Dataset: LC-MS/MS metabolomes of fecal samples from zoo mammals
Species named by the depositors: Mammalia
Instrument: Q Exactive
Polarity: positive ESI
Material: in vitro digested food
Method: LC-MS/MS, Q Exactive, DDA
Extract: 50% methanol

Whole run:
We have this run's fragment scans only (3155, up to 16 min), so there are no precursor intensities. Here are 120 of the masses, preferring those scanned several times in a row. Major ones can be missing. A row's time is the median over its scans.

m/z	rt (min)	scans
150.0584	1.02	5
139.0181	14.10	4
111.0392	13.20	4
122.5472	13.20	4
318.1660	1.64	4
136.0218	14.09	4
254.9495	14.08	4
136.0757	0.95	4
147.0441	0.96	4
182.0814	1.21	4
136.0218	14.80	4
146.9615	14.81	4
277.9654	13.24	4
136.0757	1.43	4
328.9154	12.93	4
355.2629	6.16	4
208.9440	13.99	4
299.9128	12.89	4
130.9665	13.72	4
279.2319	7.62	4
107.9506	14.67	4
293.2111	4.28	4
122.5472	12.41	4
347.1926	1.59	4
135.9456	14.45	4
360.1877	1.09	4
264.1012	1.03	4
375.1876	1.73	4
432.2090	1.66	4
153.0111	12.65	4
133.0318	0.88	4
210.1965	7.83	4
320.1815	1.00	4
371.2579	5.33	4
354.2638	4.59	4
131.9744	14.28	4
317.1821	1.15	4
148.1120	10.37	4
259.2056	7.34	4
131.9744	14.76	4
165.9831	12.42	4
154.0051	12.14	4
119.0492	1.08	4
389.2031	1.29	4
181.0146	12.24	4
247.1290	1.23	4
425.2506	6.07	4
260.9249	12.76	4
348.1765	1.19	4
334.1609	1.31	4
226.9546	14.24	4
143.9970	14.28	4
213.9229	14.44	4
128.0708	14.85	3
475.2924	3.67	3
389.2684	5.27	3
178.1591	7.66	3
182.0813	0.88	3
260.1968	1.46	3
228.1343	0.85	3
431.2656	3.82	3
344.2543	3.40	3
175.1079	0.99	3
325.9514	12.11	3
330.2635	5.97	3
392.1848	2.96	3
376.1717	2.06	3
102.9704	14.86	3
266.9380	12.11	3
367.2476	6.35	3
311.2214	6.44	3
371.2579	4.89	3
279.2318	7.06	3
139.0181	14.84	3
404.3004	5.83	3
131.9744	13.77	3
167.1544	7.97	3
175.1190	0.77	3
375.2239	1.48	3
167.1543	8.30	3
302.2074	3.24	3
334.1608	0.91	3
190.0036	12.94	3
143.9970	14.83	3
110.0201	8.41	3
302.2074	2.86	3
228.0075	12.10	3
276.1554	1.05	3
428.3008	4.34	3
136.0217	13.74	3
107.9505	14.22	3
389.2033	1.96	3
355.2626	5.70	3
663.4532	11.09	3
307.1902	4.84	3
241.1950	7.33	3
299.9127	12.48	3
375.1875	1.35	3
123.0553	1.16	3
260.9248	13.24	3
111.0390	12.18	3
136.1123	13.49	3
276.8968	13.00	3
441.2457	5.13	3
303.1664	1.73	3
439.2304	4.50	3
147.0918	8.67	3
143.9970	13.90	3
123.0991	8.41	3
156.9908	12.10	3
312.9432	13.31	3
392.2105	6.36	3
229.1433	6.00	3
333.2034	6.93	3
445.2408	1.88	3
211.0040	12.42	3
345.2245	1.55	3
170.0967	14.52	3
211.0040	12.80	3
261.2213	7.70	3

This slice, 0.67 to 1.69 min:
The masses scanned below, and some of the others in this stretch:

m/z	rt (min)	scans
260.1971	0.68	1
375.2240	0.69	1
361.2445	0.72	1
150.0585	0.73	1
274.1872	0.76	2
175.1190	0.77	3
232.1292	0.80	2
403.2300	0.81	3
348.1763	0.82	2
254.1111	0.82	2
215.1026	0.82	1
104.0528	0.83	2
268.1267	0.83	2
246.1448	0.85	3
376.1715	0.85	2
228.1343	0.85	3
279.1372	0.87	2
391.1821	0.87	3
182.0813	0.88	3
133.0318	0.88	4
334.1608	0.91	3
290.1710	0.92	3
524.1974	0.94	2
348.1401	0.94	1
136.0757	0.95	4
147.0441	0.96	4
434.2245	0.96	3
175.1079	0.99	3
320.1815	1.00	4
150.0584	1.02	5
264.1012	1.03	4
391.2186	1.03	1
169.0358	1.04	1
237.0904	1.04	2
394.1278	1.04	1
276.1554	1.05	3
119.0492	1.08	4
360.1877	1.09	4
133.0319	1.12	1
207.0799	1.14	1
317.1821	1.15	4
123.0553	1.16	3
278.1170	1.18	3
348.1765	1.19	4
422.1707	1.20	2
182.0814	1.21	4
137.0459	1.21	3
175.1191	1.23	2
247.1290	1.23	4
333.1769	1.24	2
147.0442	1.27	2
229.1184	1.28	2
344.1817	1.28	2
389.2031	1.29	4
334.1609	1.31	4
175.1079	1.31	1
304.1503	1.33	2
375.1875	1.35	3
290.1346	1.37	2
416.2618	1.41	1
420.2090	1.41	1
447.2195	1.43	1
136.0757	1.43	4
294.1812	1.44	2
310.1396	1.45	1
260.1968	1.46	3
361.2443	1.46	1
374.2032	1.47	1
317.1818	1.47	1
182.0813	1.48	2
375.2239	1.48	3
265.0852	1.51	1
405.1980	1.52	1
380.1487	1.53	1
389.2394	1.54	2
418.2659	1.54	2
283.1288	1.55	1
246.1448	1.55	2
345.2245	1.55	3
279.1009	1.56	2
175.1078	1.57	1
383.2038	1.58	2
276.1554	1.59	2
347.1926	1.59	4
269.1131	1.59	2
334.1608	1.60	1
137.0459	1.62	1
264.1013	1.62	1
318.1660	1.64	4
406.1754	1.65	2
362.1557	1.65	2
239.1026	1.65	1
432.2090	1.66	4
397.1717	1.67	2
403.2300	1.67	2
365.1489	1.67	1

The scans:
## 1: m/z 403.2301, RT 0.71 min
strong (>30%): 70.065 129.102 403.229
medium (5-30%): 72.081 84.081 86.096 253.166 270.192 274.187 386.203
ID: Likely formula C16H30N6O6 ([M+H]+, ion C16H31N6O6+). Class: Polypeptides.
Structure candidates for C16H30N6O6 [M+H]+, most likely first:
  Arg-Ile-Asp, CCC(C)C(NC(=O)C(N)CCCN=C(N)N)C(=O)NC(CC(=O)O)C(=O)O 0.10
  not listed 0.90
Peak assignments:
  403.229 C16H31N6O6+ precursor
  386.203 C16H28N5O6+ loss of NH3
  274.187 C11H24N5O3+ loss of C5H7NO3
  270.192 C12H24N5O2+ loss of C4H7NO4
  129.102 C6H13N2O+
  86.096 C5H12N+
  84.081 C5H10N+
  72.081 C4H10N+
  70.065 C4H8N+

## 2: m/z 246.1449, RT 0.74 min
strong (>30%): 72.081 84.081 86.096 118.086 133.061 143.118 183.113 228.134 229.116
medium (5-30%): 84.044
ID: Likely formula C10H19N3O4 ([M+H]+, ion C10H20N3O4+). Class: Carboxylic acids and derivatives.
Peak assignments:
  228.134 C10H18N3O3+ loss of H2O
  183.113 C9H15N2O2+ loss of CH5NO2
  143.118 C7H15N2O+ loss of C3H5NO3
  133.061 C4H9N2O3+ loss of C6H11NO
  118.086 C5H12NO2+ loss of C5H8N2O2
  86.096 C5H12N+ loss of C5H8N2O4
  84.081 C5H10N+ loss of C5H10N2O4
  84.044 C4H6NO+ loss of C6H14N2O3
  72.081 C4H10N+ loss of C6H10N2O4

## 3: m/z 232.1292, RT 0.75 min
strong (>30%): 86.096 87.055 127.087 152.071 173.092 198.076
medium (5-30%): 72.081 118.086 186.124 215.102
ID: Likely formula C9H17N3O4 ([M+H]+, ion C9H18N3O4+). Class: Carboxylic acids and derivatives.
Structure candidates for C9H17N3O4 [M+H]+, most likely first:
  Asn-Val, CC(C)C(NC(=O)C(N)CC(N)=O)C(=O)O 0.32
  not listed 0.68
Peak assignments:
  215.102 C9H15N2O4+ loss of NH3
  186.124 C8H16N3O2+ loss of CH2O2
  173.092 C7H13N2O3+ loss of C2H5NO
  152.071 C8H10NO2+
  127.087 C6H11N2O+ loss of C3H7NO3
  118.086 C5H12NO2+ loss of C4H6N2O2
  87.055 C3H7N2O+ loss of C6H11NO3
  86.096 C5H12N+ loss of C4H6N2O4
  72.081 C4H10N+ loss of C5H8N2O4

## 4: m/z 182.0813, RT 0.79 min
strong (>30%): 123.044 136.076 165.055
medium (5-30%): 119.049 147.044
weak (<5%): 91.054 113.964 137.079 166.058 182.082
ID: C9H11NO3, seen as [M+H]+. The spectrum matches Tyrosine, NC(Cc1ccc(O)cc1)C(=O)O (MSI level 2). (Organic acids and derivatives / Carboxylic acids and derivatives).
Peak assignments:
  182.082 C9H12NO3+ precursor
  165.055 C9H9O3+ loss of NH3
  147.044 C9H7O2+ loss of H2O + NH3
  136.076 C8H10NO+ loss of CH2O2
  123.044 C7H7O2+ loss of C2H5NO
  119.049 C8H7O+ loss of CH5NO2
  91.054 C7H7+ loss of C2H5NO3

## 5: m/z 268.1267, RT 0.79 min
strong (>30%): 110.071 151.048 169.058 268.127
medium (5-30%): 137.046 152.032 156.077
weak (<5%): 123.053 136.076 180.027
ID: Appears at about the same time as scan 2, and together they fit one molecule, C10H19N3O4, as [M+H]+ there and [M+Na]+ here. The ion is then C10H19N3NaO4+.
Structure candidates for C10H19N3O4 [M+Na]+, most likely first:
  H-Val-Gln-OH, CC(C)C(N)C(=O)NC(CCC(N)=O)C(=O)O 0.23
  Glutaminyl-Valine, CC(C)C(NC(=O)C(N)CCC(N)=O)C(=O)O 0.06
  not listed 0.71
Peak assignments:
  268.127 C10H19N3NaO4+ precursor
  180.027 C6H7NNaO4+ loss of C4H12N2
  169.058 C5H10N2NaO3+ loss of C5H9NO
  156.077 C6H10N3O2+ loss of C4H9NaO2
  152.032 C5H7NNaO3+ loss of C5H12N2O
  151.048 C5H8N2NaO2+ loss of C5H11NO2
  136.076 C8H10NO+
  123.053 C4H8N2NaO+ loss of C6H11NO3
  110.071 C5H8N3+ loss of C5H11NaO4

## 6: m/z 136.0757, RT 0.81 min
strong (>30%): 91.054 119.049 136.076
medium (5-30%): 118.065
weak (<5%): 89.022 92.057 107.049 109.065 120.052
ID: The ion is C8H10NO+. May be an in-source fragment.
Peak assignments:
  136.076 C8H10NO+ precursor
  119.049 C8H7O+ loss of NH3
  118.065 C8H8N+ loss of H2O
  91.054 C7H7+ loss of CH3NO

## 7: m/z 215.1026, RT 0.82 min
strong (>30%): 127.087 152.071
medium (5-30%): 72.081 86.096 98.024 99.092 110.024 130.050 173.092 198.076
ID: Comes out with scan 3, and the two masses fit one molecule, C9H17N3O4, as [M+H]+ there and [M+H-NH3]+ here. That would make the ion C9H15N2O4+.
Peak assignments:
  198.076 C9H12NO4+ loss of NH3
  173.092 C7H13N2O3+ loss of C2H2O
  152.071 C8H10NO2+ loss of CH5NO2
  130.050 C5H8NO3+ loss of C4H7NO
  127.087 C6H11N2O+ loss of C3H4O3
  110.024 C5H4NO2+ loss of C4H11NO2
  99.092 C5H11N2+ loss of C4H4O4
  98.024 C4H4NO2+ loss of C5H11NO2
  86.096 C5H12N+ loss of C4H3NO4
  72.081 C4H10N+ loss of C5H5NO4

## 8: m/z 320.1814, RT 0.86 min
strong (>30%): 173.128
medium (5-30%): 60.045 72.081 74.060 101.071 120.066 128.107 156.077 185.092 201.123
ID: Likely formula C13H25N3O6 ([M+H]+, ion C13H26N3O6+). Class: Polypeptides.
Structure candidates for C13H25N3O6 [M+H]+, most likely first:
  Val-Thr-Thr, CC(C)C(N)C(=O)NC(C(=O)NC(C(=O)O)C(C)O)C(C)O 0.48
  not listed 0.52
Peak assignments:
  201.123 C9H17N2O3+ loss of C4H9NO3
  185.092 C8H13N2O3+ loss of C5H13NO3
  173.128 C8H17N2O2+ loss of C5H9NO4
  156.077 C6H10N3O2+ loss of C7H16O4
  128.107 C7H14NO+ loss of C6H12N2O5
  120.066 C4H10NO3+
  101.071 C4H9N2O+
  74.060 C3H8NO+
  72.081 C4H10N+
  60.045 C2H6NO+

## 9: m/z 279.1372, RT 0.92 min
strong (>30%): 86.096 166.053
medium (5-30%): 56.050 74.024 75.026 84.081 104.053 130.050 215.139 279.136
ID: Likely formula C11H22N2O4S ([M+H]+, ion C11H23N2O4S+). Class: Carboxylic acids and derivatives.
Structure candidates for C11H22N2O4S [M+H]+, most likely first:
  Ile-Met(O), CCC(C)C(N)C(=O)NC(CC[S+](C)[O-])C(=O)O 0.21
  CC(C)CC(N)C(=O)NC(CCS(C)=O)C(=O)O 0.09
  not listed 0.70
Peak assignments:
  279.136 C11H23N2O4S+ precursor
  215.139 C10H19N2O3+ loss of CH4OS
  166.053 C5H12NO3S+ loss of C6H11NO
  130.050 C5H8NO3+ loss of C6H15NOS
  104.053 C4H10NS+ loss of C7H13NO4
  86.096 C5H12N+ loss of C6H11NO4S
  84.081 C5H10N+ loss of C6H13NO4S
  75.026 C3H7S+
  74.024 C2H4NO2+
  56.050 C3H6N+

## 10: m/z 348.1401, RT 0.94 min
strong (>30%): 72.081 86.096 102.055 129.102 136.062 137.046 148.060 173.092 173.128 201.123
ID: Tentatively Glu-Ala-Glu, CC(NC(=O)C(N)CCC(=O)O)C(=O)NC(CCC(=O)O)C(=O)O or a related isomer (C13H21N3O8, [M+H]+).
Structure candidates for C13H21N3O8 [M+H]+, most likely first:
  Glu-Ala-Glu, CC(NC(=O)C(N)CCC(=O)O)C(=O)NC(CCC(=O)O)C(=O)O 0.26
  Ala-Glu-Glu, CC(N)C(=O)NC(CCC(=O)O)C(=O)NC(CCC(=O)O)C(=O)O 0.08
  not listed 0.66
Peak assignments:
  201.123 C9H17N2O3+ loss of C4H5NO5
  173.128 C8H17N2O2+ loss of C5H5NO6
  173.092 C7H13N2O3+ loss of C6H9NO5
  148.060 C5H10NO4+
  129.102 C6H13N2O+
  102.055 C4H8NO2+
  86.096 C5H12N+
  72.081 C4H10N+

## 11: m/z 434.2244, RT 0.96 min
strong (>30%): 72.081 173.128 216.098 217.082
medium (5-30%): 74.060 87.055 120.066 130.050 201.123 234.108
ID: Likely formula C17H31N5O8 ([M+H]+, ion C17H32N5O8+). Class: Polypeptides.
Structure candidates for C17H31N5O8 [M+H]+, most likely first:
  CC(C)C(NC(=O)C(N)C(C)O)C(=O)NC(CC(N)=O)C(=O)NC(C(=O)O)C(C)O (in silico) 0.17
  not listed 0.83
Peak assignments:
  234.108 C8H16N3O5+
  217.082 C8H13N2O5+
  216.098 C8H14N3O4+
  201.123 C9H17N2O3+
  173.128 C8H17N2O2+
  130.050 C5H8NO3+
  120.066 C4H10NO3+
  87.055 C3H7N2O+
  74.060 C3H8NO+
  72.081 C4H10N+

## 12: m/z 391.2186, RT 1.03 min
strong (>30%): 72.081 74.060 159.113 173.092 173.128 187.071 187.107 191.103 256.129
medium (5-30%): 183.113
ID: Likely formula C16H30N4O7 ([M+H]+, ion C16H31N4O7+). Class: Polypeptides.
Structure candidates for C16H30N4O7 [M+H]+, most likely first:
  CC(NC(=O)C(NC(=O)C(NC(=O)C(N)C(C)C)C(C)O)C(C)O)C(=O)O (in silico) 0.12
  not listed 0.88
Peak assignments:
  256.129 C11H18N3O4+ loss of C5H13NO3
  191.103 C7H15N2O4+
  187.107 C8H15N2O3+
  187.071 C7H11N2O4+
  183.113 C9H15N2O2+
  173.128 C8H17N2O2+
  173.092 C7H13N2O3+
  159.113 C7H15N2O2+
  74.060 C3H8NO+
  72.081 C4H10N+

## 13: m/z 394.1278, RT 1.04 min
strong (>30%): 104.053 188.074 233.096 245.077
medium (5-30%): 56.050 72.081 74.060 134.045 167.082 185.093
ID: Likely formula C14H23N3O8S ([M+H]+, ion C14H24N3O8S+).
Structure candidates for C14H23N3O8S [M+H]+, most likely first:
  Met-Glu-Asp, CSCCC(N)C(=O)NC(CCC(=O)O)C(=O)NC(CC(=O)O)C(=O)O 0.47
  not listed 0.53
Peak assignments:
  245.077 C9H13N2O6+ loss of C5H11NO2S
  233.096 C9H17N2O3S+ loss of C5H7NO5
  188.074 C8H14NO2S+
  185.093 C8H13N2O3+
  167.082 C8H11N2O2+
  134.045 C4H8NO4+
  104.053 C4H10NS+
  74.060 C3H8NO+
  72.081 C4H10N+
  56.050 C3H6N+

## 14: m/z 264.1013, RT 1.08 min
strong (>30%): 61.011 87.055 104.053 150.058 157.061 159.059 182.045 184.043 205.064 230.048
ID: Likely formula C9H17N3O4S ([M+H]+, ion C9H18N3O4S+). Class: Carboxylic acids and derivatives.
Structure candidates for C9H17N3O4S [M+H]+, most likely first:
  Asn-Met, CSCCC(NC(=O)C(N)CC(N)=O)C(=O)O 0.47
  not listed 0.53
Peak assignments:
  205.064 C7H13N2O3S+ loss of C2H5NO
  184.043 C8H10NO2S+
  159.059 C6H11N2OS+ loss of C3H7NO3
  157.061 C6H9N2O3+ loss of C3H9NOS
  150.058 C5H12NO2S+ loss of C4H6N2O2
  104.053 C4H10NS+ loss of C5H8N2O4
  87.055 C3H7N2O+ loss of C6H11NO3S
  61.011 C2H5S+

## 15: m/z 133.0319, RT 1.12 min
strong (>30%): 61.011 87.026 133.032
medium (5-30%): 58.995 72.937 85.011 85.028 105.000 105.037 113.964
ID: The ion is C5H9O2S+. May be an in-source fragment.
Peak assignments:
  133.032 C5H9O2S+ precursor
  105.037 C4H9OS+ loss of CO
  105.000 C3H5O2S+ loss of C2H4
  87.026 C4H7S+ loss of CH2O2
  85.028 C4H5O2+ loss of CH4S
  85.011 C4H5S+ loss of CH4O2
  61.011 C2H5S+ loss of C3H4O2
  58.995 C2H3S+ loss of C3H6O2

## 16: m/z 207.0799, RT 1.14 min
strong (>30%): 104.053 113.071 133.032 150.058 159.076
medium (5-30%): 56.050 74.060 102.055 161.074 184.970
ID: Neutral formula C7H14N2O3S ([M+H]+); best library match Glycyl-dl-methionine, SMILES CSCCC(NC(=O)CN)C(=O)O. Belongs to Organic acids and derivatives > Carboxylic acids and derivatives.
Peak assignments:
  161.074 C6H13N2OS+ loss of CH2O2
  159.076 C6H11N2O3+ loss of CH4S
  150.058 C5H12NO2S+ (piece *NC(CCSC)C(=O)O)
  133.032 C5H9O2S+ (piece *C(CCSC)C(=O)O)
  113.071 C5H9N2O+ loss of C2H6O2S
  104.053 C4H10NS+ loss of C3H5NO3
  102.055 C4H8NO2+ loss of C3H7NOS
  74.060 C3H8NO+ loss of C4H7NO2S
  56.050 C3H6N+ loss of C4H9NO3S

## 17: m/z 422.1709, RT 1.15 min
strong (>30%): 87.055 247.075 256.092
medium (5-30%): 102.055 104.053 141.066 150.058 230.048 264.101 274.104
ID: Likely formula C15H27N5O7S ([M+H]+, ion C15H28N5O7S+). Class: Polypeptides.
Structure candidates for C15H27N5O7S [M+H]+, most likely first:
  CSCCC(NC(=O)C(CC(N)=O)NC(=O)C(CO)NC(=O)C(C)N)C(=O)O (in silico) 0.21
  not listed 0.79
Peak assignments:
  274.104 C10H16N3O6+ loss of C5H12N2OS
  264.101 C9H18N3O4S+ loss of C6H10N2O3
  256.092 C10H14N3O5+ loss of C5H14N2O2S
  247.075 C9H15N2O4S+ loss of C6H13N3O3
  230.048 C9H12NO4S+ loss of C6H16N4O3
  150.058 C5H12NO2S+
  141.066 C6H9N2O2+
  104.053 C4H10NS+
  102.055 C4H8NO2+
  87.055 C3H7N2O+

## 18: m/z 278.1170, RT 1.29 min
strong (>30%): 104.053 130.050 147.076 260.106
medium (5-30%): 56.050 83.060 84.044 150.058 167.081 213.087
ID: Likely formula C10H19N3O4S ([M+H]+, ion C10H20N3O4S+). Class: Carboxylic acids and derivatives.
Structure candidates for C10H19N3O4S [M+H]+, most likely first:
  Gln-Met, CSCCC(NC(=O)C(N)CCC(N)=O)C(=O)O 0.23
  not listed 0.77
Peak assignments:
  260.106 C10H18N3O3S+ loss of H2O
  213.087 C9H13N2O4+
  167.081 C8H11N2O2+
  150.058 C5H12NO2S+ loss of C5H8N2O2
  147.076 C5H11N2O3+ loss of C5H9NOS
  130.050 C5H8NO3+ loss of C5H12N2OS
  104.053 C4H10NS+ loss of C6H10N2O4
  84.044 C4H6NO+ loss of C6H14N2O3S
  83.060 C4H7N2+ loss of C6H13NO4S
  56.050 C3H6N+

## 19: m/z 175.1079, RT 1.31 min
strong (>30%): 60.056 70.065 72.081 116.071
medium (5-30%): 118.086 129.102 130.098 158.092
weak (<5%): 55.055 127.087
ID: Likely formula C7H14N2O3 ([M+H]+, ion C7H15N2O3+). Class: Carboxylic acids and derivatives.
Structure candidates for C7H14N2O3 [M+H]+, most likely first:
  Gly-Val, CC(C)C(NC(=O)CN)C(=O)O 0.50
  not listed 0.50
Peak assignments:
  129.102 C6H13N2O+ loss of CH2O2
  118.086 C5H12NO2+ loss of C2H3NO
  116.071 C5H10NO2+ loss of C2H5NO
  72.081 C4H10N+ loss of C3H5NO3
  70.065 C4H8N+ loss of C3H7NO3

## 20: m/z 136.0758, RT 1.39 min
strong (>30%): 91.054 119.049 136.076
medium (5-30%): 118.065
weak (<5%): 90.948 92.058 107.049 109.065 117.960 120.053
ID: The ion is C8H10NO+. May be an in-source fragment.
Peak assignments:
  136.076 C8H10NO+ precursor
  119.049 C8H7O+ loss of NH3
  118.065 C8H8N+ loss of H2O
  91.054 C7H7+ loss of CH3NO

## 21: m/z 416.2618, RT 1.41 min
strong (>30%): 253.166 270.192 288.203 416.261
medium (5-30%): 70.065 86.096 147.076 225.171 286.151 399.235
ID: Likely formula C17H33N7O5 ([M+H]+, ion C17H34N7O5+). Class: Polypeptides.
Peak assignments:
  416.261 C17H34N7O5+ precursor
  399.235 C17H31N6O5+ loss of NH3
  288.203 C12H26N5O3+ loss of C5H8N2O2
  286.151 C11H20N5O4+ loss of C6H14N2O
  270.192 C12H24N5O2+ loss of C5H10N2O3
  253.166 C12H21N4O2+ loss of C5H13N3O3
  225.171 C11H21N4O+ loss of C6H13N3O4
  147.076 C5H11N2O3+
  86.096 C5H12N+
  70.065 C4H8N+

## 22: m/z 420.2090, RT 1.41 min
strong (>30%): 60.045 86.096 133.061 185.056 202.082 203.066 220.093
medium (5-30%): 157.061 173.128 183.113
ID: Likely formula C16H29N5O8 ([M+H]+, ion C16H30N5O8+). Class: Polypeptides.
Structure candidates for C16H29N5O8 [M+H]+, most likely first:
  CC(C)CC(N)C(=O)NC(CO)C(=O)NC(CO)C(=O)NC(CC(N)=O)C(=O)O (in silico) 0.15
  CCC(C)C(N)C(=O)NC(CO)C(=O)NC(CO)C(=O)NC(CC(N)=O)C(=O)O (in silico) 0.03
  not listed 0.82
Peak assignments:
  220.093 C7H14N3O5+
  203.066 C7H11N2O5+
  202.082 C7H12N3O4+
  185.056 C7H9N2O4+
  183.113 C9H15N2O2+
  173.128 C8H17N2O2+
  157.061 C6H9N2O3+
  133.061 C4H9N2O3+
  86.096 C5H12N+
  60.045 C2H6NO+

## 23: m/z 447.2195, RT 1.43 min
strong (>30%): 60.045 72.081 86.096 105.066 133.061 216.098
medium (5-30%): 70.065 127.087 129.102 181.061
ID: Likely formula C17H30N6O8 ([M+H]+, ion C17H31N6O8+).
Structure candidates for C17H30N6O8 [M+H]+, most likely first:
  CC(C)C(NC(=O)C(CCC(N)=O)NC(=O)C(N)CO)C(=O)NC(CC(N)=O)C(=O)O (in silico) 0.14
  not listed 0.86
Peak assignments:
  216.098 C8H14N3O4+
  181.061 C8H9N2O3+
  133.061 C4H9N2O3+
  129.102 C6H13N2O+
  127.087 C6H11N2O+
  105.066 C3H9N2O2+
  86.096 C5H12N+
  72.081 C4H10N+
  70.065 C4H8N+
  60.045 C2H6NO+

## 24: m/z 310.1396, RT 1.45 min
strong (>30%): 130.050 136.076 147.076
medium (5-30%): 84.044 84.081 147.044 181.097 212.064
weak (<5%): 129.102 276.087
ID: Likely tyrosylglutamine, NC(=O)CCC(NC(=O)C(N)Cc1ccc(O)cc1)C(=O)O or a close isomer (C14H19N3O5, [M+H]+). Class: Carboxylic acids and derivatives.
Peak assignments:
  181.097 C9H13N2O2+ loss of C5H7NO3
  147.076 C5H11N2O3+ loss of C9H9NO2
  147.044 C9H7O2+ loss of C5H13N3O3
  136.076 C8H10NO+ loss of C6H10N2O4
  130.050 C5H8NO3+ loss of C9H12N2O2
  129.102 C6H13N2O+ loss of C8H7NO4
  84.081 C5H10N+
  84.044 C4H6NO+

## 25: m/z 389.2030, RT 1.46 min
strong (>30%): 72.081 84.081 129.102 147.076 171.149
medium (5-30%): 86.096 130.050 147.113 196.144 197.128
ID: Likely formula C16H28N4O7 ([M+H]+, ion C16H29N4O7+).
Peak assignments:
  197.128 C10H17N2O2+ loss of C6H12N2O5
  196.144 C10H18N3O+ loss of C6H11NO6
  171.149 C9H19N2O+
  147.113 C6H15N2O2+
  147.076 C5H11N2O3+
  130.050 C5H8NO3+
  129.102 C6H13N2O+
  86.096 C5H12N+
  84.081 C5H10N+
  72.081 C4H10N+

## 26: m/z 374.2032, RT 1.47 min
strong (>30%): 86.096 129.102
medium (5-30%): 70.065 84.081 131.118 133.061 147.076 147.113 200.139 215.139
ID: Likely formula C15H27N5O6 ([M+H]+, ion C15H28N5O6+). Class: Polypeptides.
Peak assignments:
  215.139 C10H19N2O3+ loss of C5H9N3O3
  200.139 C9H18N3O2+ loss of C6H10N2O4
  147.113 C6H15N2O2+
  147.076 C5H11N2O3+
  133.061 C4H9N2O3+
  131.118 C6H15N2O+
  129.102 C6H13N2O+
  86.096 C5H12N+
  84.081 C5H10N+
  70.065 C4H8N+

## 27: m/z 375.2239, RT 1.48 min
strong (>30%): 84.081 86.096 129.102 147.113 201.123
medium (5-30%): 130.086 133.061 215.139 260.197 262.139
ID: Likely formula C16H30N4O6 ([M+H]+, ion C16H31N4O6+). Class: Polypeptides.
Structure candidates for C16H30N4O6 [M+H]+, most likely first:
  aspartylleucyllysine, CC(C)CC(NC(=O)C(N)CC(=O)O)C(=O)NC(CCCCN)C(=O)O 0.27
  aspartylisoleucyllysine, CCC(C)C(NC(=O)C(N)CC(=O)O)C(=O)NC(CCCCN)C(=O)O 0.06
  leucylaspartyllysine, CC(C)CC(N)C(=O)NC(CC(=O)O)C(=O)NC(CCCCN)C(=O)O 0.04
  not listed 0.63
Peak assignments:
  262.139 C10H20N3O5+ loss of C6H11NO
  260.197 C12H26N3O3+ loss of C4H5NO3
  215.139 C10H19N2O3+ loss of C6H12N2O3
  201.123 C9H17N2O3+ loss of C7H14N2O3
  147.113 C6H15N2O2+
  133.061 C4H9N2O3+
  130.086 C6H12NO2+
  129.102 C6H13N2O+
  86.096 C5H12N+
  84.081 C5H10N+

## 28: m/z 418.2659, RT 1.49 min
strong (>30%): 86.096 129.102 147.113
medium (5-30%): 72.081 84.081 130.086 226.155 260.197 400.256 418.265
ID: Likely formula C18H35N5O6 ([M+H]+, ion C18H36N5O6+). Class: Polypeptides.
Peak assignments:
  418.265 C18H36N5O6+ precursor
  400.256 C18H34N5O5+ loss of H2O
  260.197 C12H26N3O3+ loss of C6H10N2O3
  226.155 C11H20N3O2+ loss of C7H16N2O4
  147.113 C6H15N2O2+
  130.086 C6H12NO2+
  129.102 C6H13N2O+
  86.096 C5H12N+
  84.081 C5H10N+
  72.081 C4H10N+

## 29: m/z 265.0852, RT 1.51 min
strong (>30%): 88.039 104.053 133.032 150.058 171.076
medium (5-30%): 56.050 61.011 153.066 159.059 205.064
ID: Likely formula C9H16N2O5S ([M+H]+, ion C9H17N2O5S+). Class: Carboxylic acids and derivatives.
Structure candidates for C9H16N2O5S [M+H]+, most likely first:
  Asp-Met, CSCCC(NC(=O)C(N)CC(=O)O)C(=O)O 0.47
  not listed 0.53
Peak assignments:
  205.064 C7H13N2O3S+ loss of C2H4O2
  171.076 C7H11N2O3+ loss of C2H6O2S
  159.059 C6H11N2OS+ loss of C3H6O4
  153.066 C7H9N2O2+
  150.058 C5H12NO2S+ loss of C4H5NO3
  133.032 C5H9O2S+ loss of C4H8N2O3
  104.053 C4H10NS+ loss of C5H7NO5
  88.039 C3H6NO2+ loss of C6H11NO3S
  61.011 C2H5S+
  56.050 C3H6N+

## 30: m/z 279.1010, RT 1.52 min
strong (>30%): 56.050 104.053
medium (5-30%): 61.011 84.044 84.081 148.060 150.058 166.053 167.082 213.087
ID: Likely formula C10H18N2O5S ([M+H]+, ion C10H19N2O5S+). Class: Carboxylic acids and derivatives.
Peak assignments:
  213.087 C9H13N2O4+
  167.082 C8H11N2O2+
  166.053 C5H12NO3S+ loss of C5H7NO2
  150.058 C5H12NO2S+ loss of C5H7NO3
  148.060 C5H10NO4+ loss of C5H9NOS
  104.053 C4H10NS+ loss of C6H9NO5
  84.081 C5H10N+ loss of C5H9NO5S
  84.044 C4H6NO+ loss of C6H13NO4S
  61.011 C2H5S+
  56.050 C3H6N+

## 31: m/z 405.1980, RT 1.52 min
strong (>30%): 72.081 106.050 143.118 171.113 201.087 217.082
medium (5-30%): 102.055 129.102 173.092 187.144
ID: Likely formula C16H28N4O8 ([M+H]+, ion C16H29N4O8+). Class: Polypeptides.
Structure candidates for C16H28N4O8 [M+H]+, most likely first:
  CC(NC(=O)C(N)C(C)C)C(=O)NC(CCC(=O)O)C(=O)NC(CO)C(=O)O (in silico) 0.14
  CC(N)C(=O)NC(C(=O)NC(CCC(=O)O)C(=O)NC(CO)C(=O)O)C(C)C (in silico) 0.03
  not listed 0.83
Peak assignments:
  217.082 C8H13N2O5+ loss of C8H16N2O3
  201.087 C8H13N2O4+
  187.144 C9H19N2O2+
  173.092 C7H13N2O3+
  171.113 C8H15N2O2+
  143.118 C7H15N2O+
  129.102 C6H13N2O+
  106.050 C3H8NO3+
  102.055 C4H8NO2+
  72.081 C4H10N+

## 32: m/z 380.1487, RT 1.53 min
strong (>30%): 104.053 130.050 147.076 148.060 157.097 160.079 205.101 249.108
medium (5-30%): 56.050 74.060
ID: Tentatively Met-Thr-Glu, CSCCC(N)C(=O)NC(C(=O)NC(CCC(=O)O)C(=O)O)C(C)O or a related isomer (C14H25N3O7S, [M+H]+).
Structure candidates for C14H25N3O7S [M+H]+, most likely first:
  Met-Thr-Glu, CSCCC(N)C(=O)NC(C(=O)NC(CCC(=O)O)C(=O)O)C(C)O 0.28
  Thr-Met-Glu, CSCCC(NC(=O)C(N)C(C)O)C(=O)NC(CCC(=O)O)C(=O)O 0.03
  not listed 0.69
Peak assignments:
  249.108 C9H17N2O6+ loss of C5H9NOS
  205.101 C8H17N2O2S+ loss of C6H9NO5
  160.079 C7H14NOS+
  157.097 C7H13N2O2+
  148.060 C5H10NO4+
  147.076 C5H11N2O3+
  130.050 C5H8NO3+
  104.053 C4H10NS+
  74.060 C3H8NO+
  56.050 C3H6N+

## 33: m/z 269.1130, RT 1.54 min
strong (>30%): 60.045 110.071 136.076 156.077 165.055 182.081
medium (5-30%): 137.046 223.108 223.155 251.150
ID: Tentatively Ser-Tyr, NC(CO)C(=O)NC(Cc1ccc(O)cc1)C(=O)O or a related isomer (C12H16N2O5, [M+H]+). Class: Carboxylic acids and derivatives.
Peak assignments:
  223.108 C11H15N2O3+ loss of CH2O2
  182.081 C9H12NO3+ loss of C3H5NO2
  165.055 C9H9O3+ loss of C3H8N2O2
  136.076 C8H10NO+ loss of C4H7NO4
  60.045 C2H6NO+

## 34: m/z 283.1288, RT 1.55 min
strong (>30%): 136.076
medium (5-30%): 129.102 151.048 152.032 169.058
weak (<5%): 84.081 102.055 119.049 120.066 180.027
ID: Likely formula C13H18N2O5 ([M+H]+, ion C13H19N2O5+). Class: Carboxylic acids and derivatives.
Structure candidates for C13H18N2O5 [M+H]+, most likely first:
  tyrosylthreonine, CC(O)C(NC(=O)C(N)Cc1ccc(O)cc1)C(=O)O 0.48
  not listed 0.52
Peak assignments:
  136.076 C8H10NO+ loss of C5H9NO4
  129.102 C6H13N2O+ loss of C7H6O4
  120.066 C4H10NO3+ loss of C9H9NO2

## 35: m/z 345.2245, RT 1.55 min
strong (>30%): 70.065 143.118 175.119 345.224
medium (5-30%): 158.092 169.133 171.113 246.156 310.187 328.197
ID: Tentatively Gly-Ile-Arg, CCC(C)C(NC(=O)CN)C(=O)NC(CCCN=C(N)N)C(=O)O or a related isomer (C14H28N6O4, [M+H]+). Class: Polypeptides.
Peak assignments:
  345.224 C14H29N6O4+ precursor
  328.197 C14H26N5O4+ loss of NH3
  310.187 C14H24N5O3+ loss of H2O + NH3
  246.156 C9H20N5O3+ loss of C5H9NO
  175.119 C6H15N4O2+ loss of C8H14N2O2
  171.113 C8H15N2O2+ loss of C6H14N4O2
  169.133 C9H17N2O+ loss of C5H12N4O3
  158.092 C6H12N3O2+ loss of C8H17N3O2
  143.118 C7H15N2O+
  70.065 C4H8N+

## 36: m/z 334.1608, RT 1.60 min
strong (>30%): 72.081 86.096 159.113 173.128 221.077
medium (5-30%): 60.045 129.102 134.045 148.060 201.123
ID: Likely formula C13H23N3O7 ([M+H]+, ion C13H24N3O7+). Class: Polypeptides.
Structure candidates for C13H23N3O7 [M+H]+, most likely first:
  Ile-Ser-Asp, CCC(C)C(N)C(=O)NC(CO)C(=O)NC(CC(=O)O)C(=O)O 0.04
  Ile-Asp-Ser, CCC(C)C(N)C(=O)NC(CC(=O)O)C(=O)NC(CO)C(=O)O 0.03
  Leu-Ser-Asp, CC(C)CC(N)C(=O)NC(CO)C(=O)NC(CC(=O)O)C(=O)O 0.03
  not listed 0.90
Peak assignments:
  221.077 C7H13N2O6+ loss of C6H11NO
  201.123 C9H17N2O3+ loss of C4H7NO4
  173.128 C8H17N2O2+ loss of C5H7NO5
  159.113 C7H15N2O2+ loss of C6H9NO5
  148.060 C5H10NO4+ loss of C8H14N2O3
  134.045 C4H8NO4+
  129.102 C6H13N2O+
  86.096 C5H12N+
  72.081 C4H10N+
  60.045 C2H6NO+

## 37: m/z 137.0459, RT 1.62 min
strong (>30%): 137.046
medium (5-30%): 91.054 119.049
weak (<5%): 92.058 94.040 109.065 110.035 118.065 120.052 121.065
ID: The ion is C5H5N4O+.

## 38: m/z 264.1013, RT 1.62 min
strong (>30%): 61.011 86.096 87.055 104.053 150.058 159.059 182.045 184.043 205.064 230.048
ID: Likely formula C9H17N3O4S ([M+H]+, ion C9H18N3O4S+). Class: Carboxylic acids and derivatives.
Structure candidates for C9H17N3O4S [M+H]+, most likely first:
  Asn-Met, CSCCC(NC(=O)C(N)CC(N)=O)C(=O)O 0.47
  not listed 0.53
Peak assignments:
  205.064 C7H13N2O3S+ loss of C2H5NO
  184.043 C8H10NO2S+
  159.059 C6H11N2OS+ loss of C3H7NO3
  150.058 C5H12NO2S+ loss of C4H6N2O2
  104.053 C4H10NS+ loss of C5H8N2O4
  87.055 C3H7N2O+ loss of C6H11NO3S
  86.096 C5H12N+ loss of C4H6N2O4S
  61.011 C2H5S+

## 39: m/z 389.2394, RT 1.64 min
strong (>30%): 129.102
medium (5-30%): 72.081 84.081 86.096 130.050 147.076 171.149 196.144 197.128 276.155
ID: Likely formula C17H32N4O6 ([M+H]+, ion C17H33N4O6+).
Structure candidates for C17H32N4O6 [M+H]+, most likely first:
  Lys-Glu-Ile, CCC(C)C(NC(=O)C(CCC(=O)O)NC(=O)C(N)CCCCN)C(=O)O 0.08
  Lys-Glu-Leu, CC(C)CC(NC(=O)C(CCC(=O)O)NC(=O)C(N)CCCCN)C(=O)O 0.08
  not listed 0.84
Peak assignments:
  276.155 C11H22N3O5+ loss of C6H11NO
  197.128 C10H17N2O2+ loss of C7H16N2O4
  196.144 C10H18N3O+ loss of C7H15NO5
  171.149 C9H19N2O+
  147.076 C5H11N2O3+
  130.050 C5H8NO3+
  129.102 C6H13N2O+
  86.096 C5H12N+
  84.081 C5H10N+
  72.081 C4H10N+

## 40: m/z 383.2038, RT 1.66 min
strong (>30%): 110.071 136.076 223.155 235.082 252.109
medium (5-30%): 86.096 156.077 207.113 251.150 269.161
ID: Tentatively CC(C)CC(NC(=O)C(CC(N)=O)NC(=O)C(N)Cc1cnc[nH]1)C(=O)O or a related isomer (C16H26N6O5, [M+H]+). Class: Polypeptides.
Peak assignments:
  269.161 C12H21N4O3+ loss of C4H6N2O2
  252.109 C10H14N5O3+ loss of C6H13NO2
  251.150 C12H19N4O2+ loss of C4H8N2O3
  235.082 C10H11N4O3+ loss of C6H16N2O2
  223.155 C11H19N4O+ loss of C5H8N2O4
  207.113 C11H15N2O2+ loss of C5H12N4O3
  156.077 C6H10N3O2+
  136.076 C8H10NO+
  110.071 C5H8N3+
  86.096 C5H12N+

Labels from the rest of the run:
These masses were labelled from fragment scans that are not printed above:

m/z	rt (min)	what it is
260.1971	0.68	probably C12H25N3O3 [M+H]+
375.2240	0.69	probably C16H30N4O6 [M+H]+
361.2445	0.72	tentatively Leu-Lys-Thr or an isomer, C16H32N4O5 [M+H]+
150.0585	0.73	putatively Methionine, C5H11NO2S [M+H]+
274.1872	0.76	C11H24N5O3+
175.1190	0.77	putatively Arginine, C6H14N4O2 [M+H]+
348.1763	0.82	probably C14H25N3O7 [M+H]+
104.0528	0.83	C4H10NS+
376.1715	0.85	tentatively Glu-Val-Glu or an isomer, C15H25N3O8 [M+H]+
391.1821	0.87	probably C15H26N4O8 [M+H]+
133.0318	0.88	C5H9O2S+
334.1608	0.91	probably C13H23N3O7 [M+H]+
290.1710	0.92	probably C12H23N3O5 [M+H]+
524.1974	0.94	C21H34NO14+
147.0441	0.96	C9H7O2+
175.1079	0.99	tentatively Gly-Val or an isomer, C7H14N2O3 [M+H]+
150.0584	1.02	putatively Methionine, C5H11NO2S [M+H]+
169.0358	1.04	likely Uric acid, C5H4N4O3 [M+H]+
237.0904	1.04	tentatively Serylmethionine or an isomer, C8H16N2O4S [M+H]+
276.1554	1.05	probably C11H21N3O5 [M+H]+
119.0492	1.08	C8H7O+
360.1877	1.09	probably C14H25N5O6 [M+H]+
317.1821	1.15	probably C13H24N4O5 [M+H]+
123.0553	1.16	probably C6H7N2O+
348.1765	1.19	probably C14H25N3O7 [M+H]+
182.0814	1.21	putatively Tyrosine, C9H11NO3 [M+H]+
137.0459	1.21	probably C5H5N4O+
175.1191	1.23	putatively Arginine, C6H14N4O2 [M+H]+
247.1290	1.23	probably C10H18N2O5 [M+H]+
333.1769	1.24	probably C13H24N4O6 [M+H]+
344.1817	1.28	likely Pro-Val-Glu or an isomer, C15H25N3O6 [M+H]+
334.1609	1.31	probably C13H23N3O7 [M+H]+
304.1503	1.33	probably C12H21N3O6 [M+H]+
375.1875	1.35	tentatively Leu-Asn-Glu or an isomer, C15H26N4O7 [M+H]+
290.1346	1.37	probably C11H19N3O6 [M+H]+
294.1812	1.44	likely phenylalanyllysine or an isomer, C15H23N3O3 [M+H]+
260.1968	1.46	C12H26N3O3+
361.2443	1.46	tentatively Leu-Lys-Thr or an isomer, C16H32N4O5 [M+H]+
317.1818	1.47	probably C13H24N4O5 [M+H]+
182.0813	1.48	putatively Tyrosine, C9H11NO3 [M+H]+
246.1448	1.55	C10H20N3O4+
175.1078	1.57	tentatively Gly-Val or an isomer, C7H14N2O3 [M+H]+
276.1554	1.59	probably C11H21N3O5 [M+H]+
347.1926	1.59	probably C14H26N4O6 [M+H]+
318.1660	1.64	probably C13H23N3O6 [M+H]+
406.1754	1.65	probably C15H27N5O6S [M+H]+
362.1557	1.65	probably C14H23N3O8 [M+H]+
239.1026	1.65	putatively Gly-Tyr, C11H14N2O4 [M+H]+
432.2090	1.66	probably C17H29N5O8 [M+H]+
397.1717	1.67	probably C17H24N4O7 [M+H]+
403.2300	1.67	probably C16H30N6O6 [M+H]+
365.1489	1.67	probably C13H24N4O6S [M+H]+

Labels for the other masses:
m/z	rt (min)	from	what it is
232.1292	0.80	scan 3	probably C9H17N3O4 [M+H]+
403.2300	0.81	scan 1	probably C16H30N6O6 [M+H]+
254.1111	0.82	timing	probably [M+Na]+ of the molecule that gives 232.1292 (C9H17N3O4)
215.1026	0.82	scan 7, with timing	probably [M+H-NH3]+ of the molecule that gives 232.1292 (C9H17N3O4)
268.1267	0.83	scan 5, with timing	probably [M+Na]+ of the molecule that gives 246.1448 (C10H19N3O4)
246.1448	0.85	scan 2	probably C10H19N3O4 [M+H]+
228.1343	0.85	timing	probably [M+H-H2O]+ of the molecule that gives 246.1448 (C10H19N3O4)
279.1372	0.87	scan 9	probably C11H22N2O4S [M+H]+
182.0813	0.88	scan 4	putatively Tyrosine, C9H11NO3 [M+H]+
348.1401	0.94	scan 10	tentatively Glu-Ala-Glu or an isomer, C13H21N3O8 [M+H]+
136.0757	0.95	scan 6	C8H10NO+
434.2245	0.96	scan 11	probably C17H31N5O8 [M+H]+
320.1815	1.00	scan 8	probably C13H25N3O6 [M+H]+
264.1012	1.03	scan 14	probably C9H17N3O4S [M+H]+
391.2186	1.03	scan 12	probably C16H30N4O7 [M+H]+
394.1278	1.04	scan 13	probably C14H23N3O8S [M+H]+
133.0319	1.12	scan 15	C5H9O2S+
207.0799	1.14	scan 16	putatively Glycyl-dl-methionine, C7H14N2O3S [M+H]+
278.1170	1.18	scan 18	probably C10H19N3O4S [M+H]+
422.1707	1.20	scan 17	probably C15H27N5O7S [M+H]+
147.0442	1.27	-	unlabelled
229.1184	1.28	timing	probably [M+H-H2O]+ of the molecule that gives 247.1290 (C10H18N2O5)
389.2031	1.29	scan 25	probably C16H28N4O7 [M+H]+
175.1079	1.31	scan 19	probably C7H14N2O3 [M+H]+
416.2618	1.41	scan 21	probably C17H33N7O5 [M+H]+
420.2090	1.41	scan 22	probably C16H29N5O8 [M+H]+
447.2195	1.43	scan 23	probably C17H30N6O8 [M+H]+
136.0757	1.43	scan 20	C8H10NO+
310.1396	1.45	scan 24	likely tyrosylglutamine or an isomer, C14H19N3O5 [M+H]+
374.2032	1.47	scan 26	probably C15H27N5O6 [M+H]+
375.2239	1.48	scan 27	probably C16H30N4O6 [M+H]+
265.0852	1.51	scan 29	probably C9H16N2O5S [M+H]+
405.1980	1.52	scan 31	probably C16H28N4O8 [M+H]+
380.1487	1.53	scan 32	tentatively Met-Thr-Glu or an isomer, C14H25N3O7S [M+H]+
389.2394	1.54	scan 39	probably C17H32N4O6 [M+H]+
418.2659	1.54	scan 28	probably C18H35N5O6 [M+H]+
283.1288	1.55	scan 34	probably C13H18N2O5 [M+H]+
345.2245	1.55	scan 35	tentatively Gly-Ile-Arg or an isomer, C14H28N6O4 [M+H]+
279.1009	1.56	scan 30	probably C10H18N2O5S [M+H]+
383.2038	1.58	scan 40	tentatively CC(C)CC(NC(=O)C(CC(N)=O)NC(=O)C(N)Cc1cnc[nH]1)C(=O)O or an isomer, C16H26N6O5 [M+H]+
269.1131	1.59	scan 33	tentatively Ser-Tyr or an isomer, C12H16N2O5 [M+H]+
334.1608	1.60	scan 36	probably C13H23N3O7 [M+H]+
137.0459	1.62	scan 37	probably C5H5N4O+
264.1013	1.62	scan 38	probably C9H17N3O4S [M+H]+

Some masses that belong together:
- At 0.80 min, 3 masses probably come from one molecule, C9H17N3O4: 232.1292 [M+H]+, 254.1111 [M+Na]+ and 215.1026 [M+H-NH3]+.
- At 0.85 min, 3 masses probably come from one molecule, C10H19N3O4: 246.1448 [M+H]+, 268.1267 [M+Na]+ and 228.1343 [M+H-H2O]+.
- At 1.23 min, 2 masses probably come from one molecule, C10H18N2O5: 247.1290 [M+H]+ and 229.1184 [M+H-H2O]+.